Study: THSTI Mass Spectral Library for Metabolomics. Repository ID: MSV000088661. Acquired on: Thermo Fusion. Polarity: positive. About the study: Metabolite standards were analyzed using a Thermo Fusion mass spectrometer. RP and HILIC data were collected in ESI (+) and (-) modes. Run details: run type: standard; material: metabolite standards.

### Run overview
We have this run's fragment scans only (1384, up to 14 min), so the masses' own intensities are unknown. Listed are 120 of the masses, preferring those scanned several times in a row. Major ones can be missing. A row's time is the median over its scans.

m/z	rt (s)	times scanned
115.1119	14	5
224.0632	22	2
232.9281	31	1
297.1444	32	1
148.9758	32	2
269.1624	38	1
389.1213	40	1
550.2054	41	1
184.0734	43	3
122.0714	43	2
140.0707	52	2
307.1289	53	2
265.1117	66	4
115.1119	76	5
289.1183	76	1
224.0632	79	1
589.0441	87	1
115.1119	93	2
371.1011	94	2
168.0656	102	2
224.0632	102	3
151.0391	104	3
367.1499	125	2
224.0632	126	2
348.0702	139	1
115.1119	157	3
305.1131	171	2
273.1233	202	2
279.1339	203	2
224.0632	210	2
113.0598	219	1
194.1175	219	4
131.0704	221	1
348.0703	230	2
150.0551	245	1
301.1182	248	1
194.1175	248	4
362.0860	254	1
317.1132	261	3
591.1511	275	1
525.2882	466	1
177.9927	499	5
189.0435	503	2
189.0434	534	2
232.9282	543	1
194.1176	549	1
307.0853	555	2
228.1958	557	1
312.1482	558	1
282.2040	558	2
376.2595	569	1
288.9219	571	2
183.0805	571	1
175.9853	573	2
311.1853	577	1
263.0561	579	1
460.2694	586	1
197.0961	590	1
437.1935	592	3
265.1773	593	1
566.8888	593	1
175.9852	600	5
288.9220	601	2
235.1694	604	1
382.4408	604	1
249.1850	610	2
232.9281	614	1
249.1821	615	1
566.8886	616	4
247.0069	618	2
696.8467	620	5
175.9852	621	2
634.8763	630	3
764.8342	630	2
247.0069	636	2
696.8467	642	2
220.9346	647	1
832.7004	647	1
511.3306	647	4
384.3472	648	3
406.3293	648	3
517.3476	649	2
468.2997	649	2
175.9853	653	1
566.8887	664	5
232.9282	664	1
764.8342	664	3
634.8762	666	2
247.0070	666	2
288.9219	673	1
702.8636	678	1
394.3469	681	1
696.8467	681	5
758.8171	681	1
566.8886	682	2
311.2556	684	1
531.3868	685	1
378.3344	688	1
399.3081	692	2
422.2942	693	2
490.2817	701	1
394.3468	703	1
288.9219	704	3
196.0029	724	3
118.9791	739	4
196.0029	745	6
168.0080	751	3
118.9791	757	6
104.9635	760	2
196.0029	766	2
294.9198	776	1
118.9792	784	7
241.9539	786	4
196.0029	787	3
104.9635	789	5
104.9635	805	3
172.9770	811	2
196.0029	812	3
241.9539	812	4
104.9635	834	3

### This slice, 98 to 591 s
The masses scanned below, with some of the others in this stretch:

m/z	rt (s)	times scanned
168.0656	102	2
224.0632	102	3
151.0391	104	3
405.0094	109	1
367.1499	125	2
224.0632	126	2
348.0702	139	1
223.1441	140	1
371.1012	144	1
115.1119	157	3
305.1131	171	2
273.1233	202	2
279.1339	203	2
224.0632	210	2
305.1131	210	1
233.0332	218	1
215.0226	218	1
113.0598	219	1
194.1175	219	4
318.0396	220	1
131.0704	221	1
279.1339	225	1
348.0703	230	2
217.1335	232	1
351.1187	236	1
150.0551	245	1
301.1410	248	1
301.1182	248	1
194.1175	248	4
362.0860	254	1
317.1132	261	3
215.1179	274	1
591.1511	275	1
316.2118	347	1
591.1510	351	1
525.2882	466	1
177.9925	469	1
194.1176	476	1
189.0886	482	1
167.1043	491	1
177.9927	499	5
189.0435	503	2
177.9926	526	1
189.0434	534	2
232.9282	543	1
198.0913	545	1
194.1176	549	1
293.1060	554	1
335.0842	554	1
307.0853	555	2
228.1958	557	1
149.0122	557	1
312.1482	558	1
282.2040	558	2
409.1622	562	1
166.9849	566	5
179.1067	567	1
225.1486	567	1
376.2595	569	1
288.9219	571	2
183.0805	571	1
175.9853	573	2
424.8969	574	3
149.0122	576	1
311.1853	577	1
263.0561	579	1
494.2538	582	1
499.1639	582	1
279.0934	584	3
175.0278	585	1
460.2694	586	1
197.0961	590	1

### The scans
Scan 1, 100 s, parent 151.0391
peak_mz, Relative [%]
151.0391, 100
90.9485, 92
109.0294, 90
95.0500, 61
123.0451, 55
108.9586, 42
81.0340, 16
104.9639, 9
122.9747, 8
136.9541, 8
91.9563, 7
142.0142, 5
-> Ion formula C8H7O3+; adduct and structure open. This ion alone may not settle the call. (p = 0.97).
Fragment ions:
81.0340 C5H5O+ (C3H2O2 lost)
95.0500 C6H7O+ (C2O2 lost)
109.0294 C6H5O2+ (C2H2O lost)
123.0451 C7H7O2+ (CO lost)
151.0391 C8H7O3+ precursor

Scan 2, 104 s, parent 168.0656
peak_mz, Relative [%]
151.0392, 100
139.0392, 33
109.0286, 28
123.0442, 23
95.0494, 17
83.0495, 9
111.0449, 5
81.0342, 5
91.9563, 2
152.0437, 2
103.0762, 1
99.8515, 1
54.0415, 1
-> Ion formula C8H10NO3+; adduct and structure open. (p = 1.00).
Fragment ions:
81.0342 C5H5O+ (C3H5NO2 lost)
83.0495 C5H7O+ (C3H3NO2 lost)
95.0494 C6H7O+ (C2H3NO2 lost)
109.0286 C6H5O2+ (C2H5NO lost)
111.0449 C6H7O2+ (C2H3NO lost)
123.0442 C7H7O2+ (CH3NO lost)
139.0392 C7H7O3+ (CH3N lost)
151.0392 C8H7O3+ (NH3 lost)

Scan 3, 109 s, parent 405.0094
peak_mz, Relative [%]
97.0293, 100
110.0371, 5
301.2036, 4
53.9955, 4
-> Tentatively Uridine 5'-diphosphate, O=c1ccn(C2OC(COP(=O)(O)OP(=O)(O)O)C(O)C2O)c(=O)[nH]1 (C9H14N2O12P2, [M+H]+). (p = 0.63). Likely class: Pyrimidine nucleotides.
Structure candidates for C9H14N2O12P2 [M+H]+, most likely first:
Uridine 5'-diphosphate, O=c1ccn(C2OC(COP(=O)(O)OP(=O)(O)O)C(O)C2O)c(=O)[nH]1: 0.63
O=c1ccn(C2OC(COP(=O)(O)O)C(OP(=O)(O)O)C2O)c(=O)[nH]1: 0.11
O=c1cc(P(=O)(O)O)n(C2OC(COP(=O)(O)O)C(O)C2O)c(=O)[nH]1: 0.04
not listed: 0.22
Fragment ions:
97.0293 C5H5O2+

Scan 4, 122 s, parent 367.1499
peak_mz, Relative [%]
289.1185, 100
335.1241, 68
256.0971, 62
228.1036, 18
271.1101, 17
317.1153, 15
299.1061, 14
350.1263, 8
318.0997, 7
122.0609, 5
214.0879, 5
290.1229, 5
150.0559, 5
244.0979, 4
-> Ion formula C17H23N2O7+; adduct and structure open. (p = 0.98).
Fragment ions:
122.0609 C7H8NO+
150.0559 C8H8NO2+
244.0979 C14H14NO3+ (C3H9NO4 lost)
256.0971 C15H14NO3+
289.1185 C15H17N2O4+ (C2H6O3 lost)
335.1241 C16H19N2O6+ (CH4O lost)

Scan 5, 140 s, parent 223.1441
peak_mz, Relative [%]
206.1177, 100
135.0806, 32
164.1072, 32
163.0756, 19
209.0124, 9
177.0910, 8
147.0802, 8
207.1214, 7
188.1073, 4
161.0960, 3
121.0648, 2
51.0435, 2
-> Ion formula C12H19N2O2+; adduct and structure open. (p = 0.99).
Fragment ions:
135.0806 C9H11O+ (C3H8N2O lost)
147.0802 C10H11O+ (C2H8N2O lost)
163.0756 C10H11O2+ (C2H8N2 lost)
164.1072 C10H14NO+ (C2H5NO lost)
177.0910 C11H13O2+ (CH6N2 lost)
206.1177 C12H16NO2+ (NH3 lost)

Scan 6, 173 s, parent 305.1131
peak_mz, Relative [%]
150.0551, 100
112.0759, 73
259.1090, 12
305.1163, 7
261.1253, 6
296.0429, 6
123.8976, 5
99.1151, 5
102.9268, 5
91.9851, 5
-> Tentative composition C15H17N2O5+. (p = 0.57).
Structure candidates for C15H16N2O5 [M+H]+, most likely first:
O=C1COc2cc(C(=O)NC3CCC(C(=O)O)C3)ccc2N1: 0.06
O=C1COc2ccc(C(=O)NC3CCC(C(=O)O)C3)cc2N1: 0.04
not listed: 0.90
Fragment ions:
112.0759 C6H10NO+ (C9H7NO4 lost)
150.0551 C8H8NO2+ (C7H9NO3 lost)
305.1163 C15H17N2O5+ precursor

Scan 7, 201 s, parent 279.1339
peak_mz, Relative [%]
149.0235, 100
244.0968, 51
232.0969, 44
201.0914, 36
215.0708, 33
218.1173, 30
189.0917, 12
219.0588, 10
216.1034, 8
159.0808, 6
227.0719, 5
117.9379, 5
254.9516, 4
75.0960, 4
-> Formula C14H18N2O4 ([M+H]+), rings plus double bonds: 7. No structure assigned.
Fragment ions:
149.0235 C8H5O3+ (C6H14N2O lost)
159.0808 C11H11O+ (C3H8N2O3 lost)
189.0917 C12H13O2+ (C2H6N2O2 lost)
201.0914 C13H13O2+ (CH6N2O2 lost)
215.0708 C13H11O3+
218.1173 C13H16NO2+ (CH3NO2 lost)
232.0969 C13H14NO3+ (CH5NO lost)
244.0968 C14H14NO3+ (H2O + NH3 lost)

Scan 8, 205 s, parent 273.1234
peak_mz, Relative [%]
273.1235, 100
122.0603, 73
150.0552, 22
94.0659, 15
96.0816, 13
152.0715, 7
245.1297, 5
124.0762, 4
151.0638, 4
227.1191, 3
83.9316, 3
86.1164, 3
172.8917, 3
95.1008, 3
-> Ion C15H17N2O3+, likely [M+H]+ of C15H16N2O3; structure open. (p = 0.86).
Fragment ions:
94.0659 C6H8N+ (C9H9NO3 lost)
96.0816 C6H10N+ (C9H7NO3 lost)
122.0603 C7H8NO+ (C8H9NO2 lost)
124.0762 C7H10NO+ (C8H7NO2 lost)
150.0552 C8H8NO2+ (C7H9NO lost)
152.0715 C8H10NO2+ (C7H7NO lost)
273.1235 C15H17N2O3+ precursor

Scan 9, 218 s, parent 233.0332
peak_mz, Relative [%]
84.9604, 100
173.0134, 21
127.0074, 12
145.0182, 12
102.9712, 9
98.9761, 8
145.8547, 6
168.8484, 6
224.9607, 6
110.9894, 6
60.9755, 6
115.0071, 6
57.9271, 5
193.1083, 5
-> Likely inorganic or metal-containing ion. (p = 0.65)

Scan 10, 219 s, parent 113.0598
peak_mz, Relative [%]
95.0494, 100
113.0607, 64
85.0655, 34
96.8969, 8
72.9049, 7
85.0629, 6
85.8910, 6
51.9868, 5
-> Ion C6H9O2+, likely [M+H]+ of C6H8O2; structure open. (p = 0.85).
Structure candidates for C6H8O2 [M+H]+, most likely first:
2-Hydroxy-3-methyl-2-cyclopenten-1-one, CC1=C(O)C(=O)CC1: 0.17
2,5-Dimethylfuran-3(2H)-one, CC1=CC(=O)C(C)O1: 0.04
1,2-Cyclohexanedione, O=C1CCCCC1=O: 0.04
not listed: 0.75
Fragment ions:
85.0655 C5H9O+ (CO lost)
95.0494 C6H7O+ (H2O lost)
113.0607 C6H9O2+ precursor

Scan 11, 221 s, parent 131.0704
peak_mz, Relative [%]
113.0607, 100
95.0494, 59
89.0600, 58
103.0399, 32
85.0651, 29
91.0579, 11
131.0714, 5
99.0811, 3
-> Ion C6H11O3+, likely [M+H]+ of C6H10O3; structure open. (p = 0.97).
Structure candidates for C6H10O3 [M+H]+, most likely first:
Mevalolactone, CC1(O)CCOC(=O)C1: 0.34
5-hydroxy-4,4-dimethyloxolan-2-one, CC1(C)CC(=O)OC1O: 0.05
5-hydroxy-6-methyloxan-2-one, CC1OC(=O)CCC1O: 0.04
not listed: 0.57
Fragment ions:
85.0651 C5H9O+ (CH2O2 lost)
89.0600 C4H9O2+ (C2H2O lost)
95.0494 C6H7O+ (2 H2O lost)
103.0399 C4H7O3+ (C2H4 lost)
113.0607 C6H9O2+ (H2O lost)
131.0714 C6H11O3+ precursor

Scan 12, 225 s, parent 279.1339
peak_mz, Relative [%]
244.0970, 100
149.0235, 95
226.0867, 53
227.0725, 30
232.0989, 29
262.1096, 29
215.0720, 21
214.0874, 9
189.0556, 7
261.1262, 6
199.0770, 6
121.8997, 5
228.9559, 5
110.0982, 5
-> Tentative composition C14H19N2O4+. (p = 0.73).
Fragment ions:
149.0235 C8H5O3+ (C6H14N2O lost)
189.0556 C11H9O3+ (C3H10N2O lost)
226.0867 C14H12NO2+ (2 H2O + NH3 lost)
244.0970 C14H14NO3+ (H2O + NH3 lost)

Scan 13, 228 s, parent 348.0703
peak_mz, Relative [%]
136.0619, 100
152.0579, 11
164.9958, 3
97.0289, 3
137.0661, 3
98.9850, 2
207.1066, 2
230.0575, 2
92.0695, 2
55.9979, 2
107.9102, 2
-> Likely adenosine 5'-monophosphate, Nc1ncnc2c1ncn2C1OC(COP(=O)(O)O)C(O)C1O (C10H14N5O7P, [M+H]+). (p = 0.78). Likely class: Purine nucleotides.
Structure candidates for C10H14N5O7P [M+H]+, most likely first:
adenosine 5'-monophosphate, Nc1ncnc2c1ncn2C1OC(COP(=O)(O)O)C(O)C1O: 0.78
2'-Adenylic acid, Nc1ncnc2c1ncn2C1OC(CO)C(O)C1OP(=O)(O)O: 0.05
3'-AMP, Nc1ncnc2c1ncn2C1OC(CO)C(OP(=O)(O)O)C1O: 0.04
7-(5-O-phosphono-ribofuranosyl)-7H-purin-2-amine, N=c1nc2ncn(C3OC(COP(=O)(O)O)C(O)C3O)c2c[nH]1: 0.03
not listed: 0.10
Fragment ions:
136.0619 C5H6N5+ protonated adenine

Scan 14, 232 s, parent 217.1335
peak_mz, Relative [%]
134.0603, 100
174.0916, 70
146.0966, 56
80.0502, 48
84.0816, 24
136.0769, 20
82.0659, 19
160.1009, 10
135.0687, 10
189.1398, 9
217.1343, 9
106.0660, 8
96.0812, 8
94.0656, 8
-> Ion C13H17N2O+, likely [M+H]+ of C13H16N2O; structure open. (p = 0.75).
Fragment ions:
80.0502 C5H6N+ (C8H11NO lost)
82.0659 C5H8N+ (C8H9NO lost)
84.0816 C5H10N+ (C8H7NO lost)
94.0656 C6H8N+ (C7H9NO lost)
96.0812 C6H10N+ (C7H7NO lost)
106.0660 C7H8N+ (C6H9NO lost)
134.0603 C8H8NO+ (C5H9N lost)
146.0966 C10H12N+ (C3H5NO lost)
174.0916 C11H12NO+ (C2H5N lost)
217.1343 C13H17N2O+ precursor

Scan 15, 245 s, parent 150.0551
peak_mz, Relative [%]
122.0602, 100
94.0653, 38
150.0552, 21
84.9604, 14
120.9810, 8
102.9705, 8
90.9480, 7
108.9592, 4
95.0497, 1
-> Ion formula C8H8NO2+; adduct and structure open. (p = 1.00).
Fragment ions:
94.0653 C6H8N+ (C2O2 lost)
122.0602 C7H8NO+ (CO lost)
150.0552 C8H8NO2+ precursor

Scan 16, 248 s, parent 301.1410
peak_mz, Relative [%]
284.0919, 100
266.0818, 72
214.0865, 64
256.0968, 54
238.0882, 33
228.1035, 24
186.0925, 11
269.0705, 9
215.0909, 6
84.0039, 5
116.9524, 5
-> Ion formula C16H22NaO4+; adduct and structure open. This ion alone may not settle the call. Much of the strong signal is not assigned to this ion.

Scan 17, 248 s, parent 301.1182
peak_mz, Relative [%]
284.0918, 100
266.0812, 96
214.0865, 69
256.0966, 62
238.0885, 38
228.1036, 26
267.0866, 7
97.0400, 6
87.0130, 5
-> Ion formula C16H17N2O4+; adduct and structure open. (p = 0.97).
Fragment ions:
97.0400 C4H5N2O+
214.0865 C13H12NO2+ (C3H5NO2 lost)
256.0966 C15H14NO3+ (CH3NO lost)
266.0812 C16H12NO3+ (H2O + NH3 lost)
284.0918 C16H14NO4+ (NH3 lost)

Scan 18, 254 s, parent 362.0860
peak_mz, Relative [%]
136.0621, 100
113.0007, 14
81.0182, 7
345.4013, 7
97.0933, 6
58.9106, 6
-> Tentative composition C11H17N5O7P+. (p = 0.68).
Structure candidates for C11H16N5O7P [M+H]+, most likely first:
COP(=O)(O)OCC1OC(n2cnc3c(N)ncnc32)C(O)C1O: 0.15
2'-O-methyladenosine 5'-monophosphate, COC1C(O)C(COP(=O)(O)O)OC1n1cnc2c(N)ncnc21: 0.07
COC1C(O)C(OOP(O)CO)OC1n1cnc2c(N)ncnc21: 0.06
CC1(O)C(O)C(OOP(O)CO)OC1n1cnc2c(N)ncnc21: 0.06
COC1C(O)C(OCP(=O)(O)O)OC1n1cnc2c(N)ncnc21: 0.04
not listed: 0.62
Fragment ions:
136.0621 C5H6N5+

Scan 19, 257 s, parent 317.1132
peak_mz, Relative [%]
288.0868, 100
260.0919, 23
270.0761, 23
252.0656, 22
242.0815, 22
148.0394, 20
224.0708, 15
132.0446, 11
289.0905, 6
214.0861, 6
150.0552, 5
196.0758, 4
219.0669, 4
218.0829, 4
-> Reads as calcium adduct ion (CaC10H24NO6Na+). (p = 0.59)

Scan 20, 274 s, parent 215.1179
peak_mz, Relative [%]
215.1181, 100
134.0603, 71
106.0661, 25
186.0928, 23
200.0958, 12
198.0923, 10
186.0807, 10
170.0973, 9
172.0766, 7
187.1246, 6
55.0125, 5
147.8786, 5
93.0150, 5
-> Ion C13H15N2O+, likely [M+H]+ of C13H14N2O; structure open. (p = 0.89).
Fragment ions:
106.0661 C7H8N+ (C6H7NO lost)
134.0603 C8H8NO+ (C5H7N lost)
170.0973 C12H12N+ (CH3NO lost)
172.0766 C11H10NO+ (C2H5N lost)
198.0923 C13H12NO+ (NH3 lost)
215.1181 C13H15N2O+ precursor

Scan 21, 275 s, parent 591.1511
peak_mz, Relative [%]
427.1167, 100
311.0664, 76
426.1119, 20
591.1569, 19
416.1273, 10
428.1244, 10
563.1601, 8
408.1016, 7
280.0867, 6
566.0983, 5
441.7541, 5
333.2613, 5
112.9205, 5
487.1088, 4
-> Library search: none. Ranked ion formulas (unconfirmed): C32H23N4O8+ 0.09.

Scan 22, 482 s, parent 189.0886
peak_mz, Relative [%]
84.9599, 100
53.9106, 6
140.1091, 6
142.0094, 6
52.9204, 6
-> Tentative composition C10H14NaO2+. Much of the strong signal is not assigned to this ion.

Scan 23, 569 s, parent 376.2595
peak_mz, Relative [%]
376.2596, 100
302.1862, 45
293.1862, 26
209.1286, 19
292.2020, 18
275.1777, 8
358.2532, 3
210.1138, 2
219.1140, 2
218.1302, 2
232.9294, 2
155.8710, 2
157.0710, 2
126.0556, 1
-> Likely CC(C)(C)C(=O)Nc1cc(NC(=O)C(C)(C)C)cc(NC(=O)C(C)(C)C)c1 (C21H33N3O3, [M+H]+). (p = 0.75).
Structure candidates for C21H33N3O3 [M+H]+, most likely first:
CC(C)(C)C(=O)Nc1cc(NC(=O)C(C)(C)C)cc(NC(=O)C(C)(C)C)c1: 0.75
not listed: 0.25
Fragment ions:
209.1286 C11H17N2O2+ (C10H17NO lost)
292.2020 C16H26N3O2+ (*Nc1cc(NC(=O)C(C)(C)C)cc(NC(=O)C(C)(C)C)c1)
293.1862 C16H25N2O3+ (C5H9N lost)
302.1862 C17H24N3O2+ (C4H10O lost)
376.2596 C21H34N3O3+ precursor

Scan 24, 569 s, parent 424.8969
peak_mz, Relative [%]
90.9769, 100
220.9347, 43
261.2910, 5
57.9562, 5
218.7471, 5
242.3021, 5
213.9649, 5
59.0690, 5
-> Likely inorganic or metal-containing ion. (p = 0.65)

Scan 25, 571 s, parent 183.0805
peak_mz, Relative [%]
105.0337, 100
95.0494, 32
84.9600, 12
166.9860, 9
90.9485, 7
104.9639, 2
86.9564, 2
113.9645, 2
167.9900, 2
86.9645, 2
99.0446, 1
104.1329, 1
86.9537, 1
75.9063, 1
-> Likely Benzophenone, O=C(c1ccccc1)c1ccccc1 (C13H10O, [M+H]+). (p = 0.87). Likely class: Benzene and substituted derivatives.
Structure candidates for C13H10O [M+H]+, most likely first:
Benzophenone, O=C(c1ccccc1)c1ccccc1: 0.87
not listed: 0.13
Fragment ions:
95.0494 C6H7O+ (C7H4 lost)
105.0337 C7H5O+ benzoyl

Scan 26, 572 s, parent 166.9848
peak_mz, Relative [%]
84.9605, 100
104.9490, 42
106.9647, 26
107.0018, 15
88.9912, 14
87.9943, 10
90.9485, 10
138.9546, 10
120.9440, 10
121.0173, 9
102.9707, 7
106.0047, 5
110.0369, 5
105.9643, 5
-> Likely inorganic or metal-containing ion. (p = 0.80)

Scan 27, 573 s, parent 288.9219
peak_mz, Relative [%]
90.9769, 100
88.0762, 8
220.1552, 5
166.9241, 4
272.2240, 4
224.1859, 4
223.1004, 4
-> Likely inorganic or metal-containing ion. A better scan would help confirm this. (p = 0.78)

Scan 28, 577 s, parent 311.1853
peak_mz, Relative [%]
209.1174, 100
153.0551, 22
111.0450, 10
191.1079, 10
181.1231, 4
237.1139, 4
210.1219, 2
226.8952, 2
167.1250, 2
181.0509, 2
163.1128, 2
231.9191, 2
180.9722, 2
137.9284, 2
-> Tentative composition C17H27O5+. This ion alone may not settle the call. (p = 0.81).
Fragment ions:
111.0450 C6H7O2+
153.0551 C8H9O3+ (C9H18O2 lost)
181.1231 C11H17O2+ (C6H10O3 lost)
209.1174 C12H17O3+ (C5H10O2 lost)

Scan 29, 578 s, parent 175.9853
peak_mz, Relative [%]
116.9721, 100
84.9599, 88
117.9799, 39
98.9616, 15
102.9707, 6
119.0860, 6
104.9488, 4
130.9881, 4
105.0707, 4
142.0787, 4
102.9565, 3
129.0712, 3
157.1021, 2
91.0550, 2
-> Likely inorganic or metal-containing ion. (p = 0.80)

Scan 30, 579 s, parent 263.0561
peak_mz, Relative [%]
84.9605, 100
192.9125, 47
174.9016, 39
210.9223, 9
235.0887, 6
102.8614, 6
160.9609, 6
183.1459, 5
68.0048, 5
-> Likely inorganic or metal-containing ion. (p = 0.80)

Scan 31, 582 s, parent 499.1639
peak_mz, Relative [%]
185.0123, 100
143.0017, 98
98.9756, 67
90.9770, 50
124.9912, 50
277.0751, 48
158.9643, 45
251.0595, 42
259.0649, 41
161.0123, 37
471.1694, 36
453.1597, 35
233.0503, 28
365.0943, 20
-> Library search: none. No formula scored well. Neutral losses: CO to 471.1694, CH2O2 to 453.1597.

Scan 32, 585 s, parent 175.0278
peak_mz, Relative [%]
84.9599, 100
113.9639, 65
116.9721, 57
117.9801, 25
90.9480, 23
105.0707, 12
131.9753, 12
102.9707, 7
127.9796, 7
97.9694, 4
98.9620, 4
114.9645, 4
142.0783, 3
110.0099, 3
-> Likely inorganic or metal-containing ion. (p = 0.80)

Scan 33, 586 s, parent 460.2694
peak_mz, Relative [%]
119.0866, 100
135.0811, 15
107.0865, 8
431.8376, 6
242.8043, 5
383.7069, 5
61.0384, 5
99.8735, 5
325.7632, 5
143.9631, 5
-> Tentative composition C26H38NO6+. A better scan would help confirm this. (p = 0.79).
Fragment ions:
107.0865 C8H11+
119.0866 C9H11+
135.0811 C9H11O+

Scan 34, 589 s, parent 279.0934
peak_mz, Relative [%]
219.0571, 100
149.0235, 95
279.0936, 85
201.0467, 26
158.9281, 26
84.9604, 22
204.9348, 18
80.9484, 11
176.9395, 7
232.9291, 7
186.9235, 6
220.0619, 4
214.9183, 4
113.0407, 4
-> Ion formula C18H16OP+; adduct and structure open. Much of the strong signal is not assigned to this ion.

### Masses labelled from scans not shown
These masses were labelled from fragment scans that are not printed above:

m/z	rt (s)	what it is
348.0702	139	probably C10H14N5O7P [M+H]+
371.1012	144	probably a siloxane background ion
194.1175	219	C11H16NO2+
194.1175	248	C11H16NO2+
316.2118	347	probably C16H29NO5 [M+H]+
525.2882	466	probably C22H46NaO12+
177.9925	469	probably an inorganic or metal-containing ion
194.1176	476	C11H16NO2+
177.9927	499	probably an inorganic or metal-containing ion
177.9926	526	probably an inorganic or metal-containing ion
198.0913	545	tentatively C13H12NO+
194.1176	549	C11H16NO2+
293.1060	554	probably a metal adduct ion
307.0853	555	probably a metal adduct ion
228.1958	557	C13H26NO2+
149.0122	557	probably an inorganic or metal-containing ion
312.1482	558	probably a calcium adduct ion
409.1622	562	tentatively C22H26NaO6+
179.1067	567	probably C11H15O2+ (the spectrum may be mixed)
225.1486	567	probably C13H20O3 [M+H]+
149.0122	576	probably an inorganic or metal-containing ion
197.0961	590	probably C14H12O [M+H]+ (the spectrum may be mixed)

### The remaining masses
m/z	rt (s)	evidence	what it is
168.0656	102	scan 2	C8H10NO3+
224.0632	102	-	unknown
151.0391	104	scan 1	probably C8H7O3+
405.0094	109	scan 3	tentatively Uridine 5'-diphosphate, C9H14N2O12P2 [M+H]+
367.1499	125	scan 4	C17H23N2O7+
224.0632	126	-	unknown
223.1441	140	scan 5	C12H19N2O2+
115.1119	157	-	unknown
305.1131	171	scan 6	tentatively C15H17N2O5+
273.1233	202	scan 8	probably C15H16N2O3 [M+H]+
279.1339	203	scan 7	probably C14H18N2O4 [M+H]+
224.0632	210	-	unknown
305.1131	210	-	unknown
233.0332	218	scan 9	probably an inorganic or metal-containing ion
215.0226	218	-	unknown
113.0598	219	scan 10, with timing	probably [M+H-H2O]+ of the molecule that gives 131.0704 (C6H10O3)
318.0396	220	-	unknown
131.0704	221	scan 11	probably C6H10O3 [M+H]+
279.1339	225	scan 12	tentatively C14H19N2O4+
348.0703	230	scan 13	likely adenosine 5'-monophosphate, C10H14N5O7P [M+H]+
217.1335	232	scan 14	probably C13H16N2O [M+H]+
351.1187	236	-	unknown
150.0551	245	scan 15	C8H8NO2+
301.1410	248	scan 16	probably C16H22NaO4+ (the spectrum may be mixed)
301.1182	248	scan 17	C16H17N2O4+
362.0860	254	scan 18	tentatively C11H17N5O7P+
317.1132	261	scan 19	probably a calcium adduct ion
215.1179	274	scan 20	probably C13H14N2O [M+H]+
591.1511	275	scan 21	unknown
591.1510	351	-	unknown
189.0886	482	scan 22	tentatively C10H14NaO2+ (the spectrum may be mixed)
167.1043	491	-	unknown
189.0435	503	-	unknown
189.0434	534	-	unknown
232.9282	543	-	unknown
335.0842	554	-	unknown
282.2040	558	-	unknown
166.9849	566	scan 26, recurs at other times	probably an inorganic or metal-containing ion (perhaps background, or a peak's tail)
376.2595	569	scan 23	likely CC(C)(C)C(=O)Nc1cc(NC(=O)C(C)(C)C)cc(NC(=O)C(C)(C)C)c1, C21H33N3O3 [M+H]+, usually a lab contaminant
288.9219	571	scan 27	probably an inorganic or metal-containing ion
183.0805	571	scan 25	likely Benzophenone, C13H10O [M+H]+, usually a lab contaminant
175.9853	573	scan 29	probably an inorganic or metal-containing ion
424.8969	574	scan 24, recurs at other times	probably an inorganic or metal-containing ion (perhaps background, or a peak's tail)
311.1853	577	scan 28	tentatively C17H27O5+
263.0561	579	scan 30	probably an inorganic or metal-containing ion
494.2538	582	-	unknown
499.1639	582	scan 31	unknown
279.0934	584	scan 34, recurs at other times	probably C18H16OP+ (the spectrum may be mixed) (perhaps background, or a peak's tail)
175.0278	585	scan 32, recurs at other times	probably an inorganic or metal-containing ion (perhaps background, or a peak's tail)
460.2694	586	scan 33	tentatively C26H38NO6+

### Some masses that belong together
- At 221 s, 2 masses probably come from one molecule, C6H10O3: 131.0704 [M+H]+ and 113.0598 [M+H-H2O]+.